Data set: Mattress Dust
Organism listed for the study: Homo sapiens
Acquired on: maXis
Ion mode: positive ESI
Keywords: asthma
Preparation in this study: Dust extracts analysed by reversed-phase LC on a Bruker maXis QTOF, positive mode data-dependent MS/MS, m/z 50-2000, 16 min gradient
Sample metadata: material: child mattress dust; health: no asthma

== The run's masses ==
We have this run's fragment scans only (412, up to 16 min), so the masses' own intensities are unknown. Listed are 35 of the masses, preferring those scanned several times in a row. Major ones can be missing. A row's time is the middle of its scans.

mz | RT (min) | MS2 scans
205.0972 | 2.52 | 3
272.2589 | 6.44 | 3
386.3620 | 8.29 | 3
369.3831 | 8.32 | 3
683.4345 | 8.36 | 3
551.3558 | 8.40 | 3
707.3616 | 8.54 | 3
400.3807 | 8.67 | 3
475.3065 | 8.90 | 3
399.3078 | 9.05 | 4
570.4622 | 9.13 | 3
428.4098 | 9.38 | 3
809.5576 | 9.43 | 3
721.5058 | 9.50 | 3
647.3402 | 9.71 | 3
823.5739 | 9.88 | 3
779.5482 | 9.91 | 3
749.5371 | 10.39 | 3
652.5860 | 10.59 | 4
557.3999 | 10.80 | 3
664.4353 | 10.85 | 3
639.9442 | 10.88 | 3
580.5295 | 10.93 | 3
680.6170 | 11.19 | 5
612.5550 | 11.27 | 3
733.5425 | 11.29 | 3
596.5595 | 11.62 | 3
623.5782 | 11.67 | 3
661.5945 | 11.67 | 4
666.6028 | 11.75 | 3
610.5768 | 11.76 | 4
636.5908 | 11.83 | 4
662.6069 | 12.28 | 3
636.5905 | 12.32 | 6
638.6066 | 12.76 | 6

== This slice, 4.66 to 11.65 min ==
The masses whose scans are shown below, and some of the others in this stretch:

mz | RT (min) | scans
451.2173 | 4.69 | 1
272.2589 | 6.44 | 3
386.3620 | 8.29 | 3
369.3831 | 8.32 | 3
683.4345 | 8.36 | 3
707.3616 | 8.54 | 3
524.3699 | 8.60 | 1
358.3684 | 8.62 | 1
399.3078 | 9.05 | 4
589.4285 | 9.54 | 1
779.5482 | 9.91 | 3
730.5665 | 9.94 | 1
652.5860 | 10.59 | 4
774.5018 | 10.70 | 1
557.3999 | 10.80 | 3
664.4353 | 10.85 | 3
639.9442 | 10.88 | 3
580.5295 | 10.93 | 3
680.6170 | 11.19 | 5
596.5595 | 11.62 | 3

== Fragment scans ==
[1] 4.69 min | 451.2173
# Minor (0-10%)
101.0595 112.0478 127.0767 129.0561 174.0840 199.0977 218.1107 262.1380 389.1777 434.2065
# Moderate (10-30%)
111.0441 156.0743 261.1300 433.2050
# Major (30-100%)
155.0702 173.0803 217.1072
Ion C20H35O11+, likely [M+H]+ of C20H34O11; structure open. Likely class: Carboxylic acids and derivatives.
Peaks: m/z 433.2050 C20H33O10+ (H2O lost); m/z 389.1777 C18H29O9+ (C2H6O2 lost); m/z 261.1300 C12H21O6+; m/z 217.1072 C10H17O5+; m/z 173.0803 C8H13O4+; m/z 155.0702 C8H11O3+; m/z 129.0561 C6H9O3+; m/z 127.0767 C7H11O2+; m/z 111.0441 C6H7O2+; m/z 101.0595 C5H9O2+
Candidates for C20H34O11 [M+H]+, with the chance of each: O=C(O)CCCCC(=O)OCCOCCOC(=O)CCCCC(=O)OCCOCCO (in silico) 0.08; O=C(CCCCC(=O)OCCOCCOC(=O)CCCCC(=O)OCCO)OCCO (in silico) 0.06; none of these 0.86

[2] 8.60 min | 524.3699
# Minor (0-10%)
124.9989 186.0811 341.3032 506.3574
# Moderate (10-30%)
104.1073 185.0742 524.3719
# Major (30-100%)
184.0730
Level 3: LPC 18:0 | C26H54NO7P | [M+H]+.
Peaks: m/z 524.3719 precursor; m/z 506.3574 C26H53NO6P+ (H2O lost); m/z 341.3032 C21H41O3+; m/z 184.0730 C5H15NO4P+; m/z 124.9989 C2H6O4P+; m/z 104.1073 C5H14NO+

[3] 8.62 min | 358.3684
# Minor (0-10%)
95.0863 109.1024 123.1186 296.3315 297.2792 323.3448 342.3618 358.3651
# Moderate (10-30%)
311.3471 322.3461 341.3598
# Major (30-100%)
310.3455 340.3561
Ion C22H48NO2+, likely [M+H]+ of C22H47NO2; structure open.
Peaks: m/z 358.3651 precursor; m/z 340.3561 C22H46NO+ (H2O lost); m/z 322.3461 C22H44N+ (2 H2O lost); m/z 310.3455 C21H44N+ (CH4O2 lost); m/z 296.3315 C20H42N+ (C2H6O2 lost); m/z 109.1024 C8H13+; m/z 95.0863 C7H11+

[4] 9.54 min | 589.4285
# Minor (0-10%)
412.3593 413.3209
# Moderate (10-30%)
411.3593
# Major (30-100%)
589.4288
Ion C30H62NaO9+, likely [M+Na]+ of C30H62O9; structure open. Likely class: Organooxygen compounds. This ion alone may not settle the call.
Peaks: m/z 589.4288 precursor; m/z 413.3209 C22H46NaO5+

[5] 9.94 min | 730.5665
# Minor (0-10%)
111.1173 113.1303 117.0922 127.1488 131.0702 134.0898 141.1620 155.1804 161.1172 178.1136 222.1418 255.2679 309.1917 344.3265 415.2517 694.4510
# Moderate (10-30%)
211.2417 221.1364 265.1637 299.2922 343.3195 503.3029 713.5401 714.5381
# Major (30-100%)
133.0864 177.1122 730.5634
Ion C37H80NO12+, likely [M+NH4]+ of C37H76O12; structure open. Likely class: Organooxygen compounds.
Peaks: m/z 730.5634 precursor; m/z 714.5381 C36H76NO12+ (CH4 lost); m/z 713.5401 C37H77O12+ (NH3 lost); m/z 503.3029 C22H47O12+; m/z 415.2517 C18H39O10+; m/z 343.3195 C21H43O3+; m/z 309.1917 C14H29O7+; m/z 299.2922 C19H39O2+; m/z 265.1637 C12H25O6+; m/z 255.2679 C17H35O+; m/z 221.1364 C10H21O5+; m/z 211.2417 C15H31+; m/z 177.1122 C8H17O4+; m/z 161.1172 C8H17O3+; m/z 155.1804 C11H23+; m/z 141.1620 C10H21+; m/z 133.0864 C6H13O3+; m/z 131.0702 C6H11O3+; m/z 127.1488 C9H19+; m/z 117.0922 C6H13O2+; m/z 113.1303 C8H17+; m/z 111.1173 C8H15+
Candidates for C37H76O12 [M+NH4]+, with the chance of each: CCCCCCCCCCCCCCCOCCOCCOCCOCCOCCOCCOCCOCCOCCOCCOCCO 0.44; none of these 0.56

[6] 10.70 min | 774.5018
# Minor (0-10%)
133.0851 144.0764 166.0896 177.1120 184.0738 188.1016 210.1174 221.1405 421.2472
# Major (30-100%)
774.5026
Lipid: PC 36:8 (C44H72NO8P, [M+H]+).

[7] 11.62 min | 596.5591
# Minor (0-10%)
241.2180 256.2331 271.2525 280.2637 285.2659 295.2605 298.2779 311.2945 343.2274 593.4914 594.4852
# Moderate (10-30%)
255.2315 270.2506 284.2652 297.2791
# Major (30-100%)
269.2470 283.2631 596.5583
Composition C37H74NO4+; not identified further.
Peaks: m/z 596.5583 precursor; m/z 297.2791 C19H37O2+; m/z 283.2631 C18H35O2+; m/z 269.2470 C17H33O2+; m/z 255.2315 C16H31O2+; m/z 241.2180 C15H29O2+

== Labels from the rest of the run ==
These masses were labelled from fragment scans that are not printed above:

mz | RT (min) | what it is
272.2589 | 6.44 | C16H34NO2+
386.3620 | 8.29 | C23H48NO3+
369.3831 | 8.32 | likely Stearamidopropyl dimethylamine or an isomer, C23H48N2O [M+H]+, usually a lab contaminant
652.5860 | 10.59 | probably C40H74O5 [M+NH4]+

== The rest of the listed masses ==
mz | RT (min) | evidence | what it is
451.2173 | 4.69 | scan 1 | probably C20H34O11 [M+H]+
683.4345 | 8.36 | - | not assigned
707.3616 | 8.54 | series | likely a PEG-type polymer or detergent, one of a series with steps of C2H4O
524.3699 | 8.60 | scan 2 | LPC 18:0, C26H54NO7P [M+H]+
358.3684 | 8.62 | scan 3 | probably C22H47NO2 [M+H]+
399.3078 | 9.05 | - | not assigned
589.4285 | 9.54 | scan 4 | probably C30H62O9 [M+Na]+
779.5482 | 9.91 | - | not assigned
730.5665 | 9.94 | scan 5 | probably C37H76O12 [M+NH4]+
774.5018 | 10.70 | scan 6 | PC 36:8, C44H72NO8P [M+H]+
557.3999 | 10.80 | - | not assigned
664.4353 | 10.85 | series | likely a PEG-type polymer or detergent, one of a series with steps of C2H4O
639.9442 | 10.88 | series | likely a PEG-type polymer or detergent, one of a series with steps of C2H4O
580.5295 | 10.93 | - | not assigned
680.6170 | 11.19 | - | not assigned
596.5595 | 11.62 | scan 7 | C37H74NO4+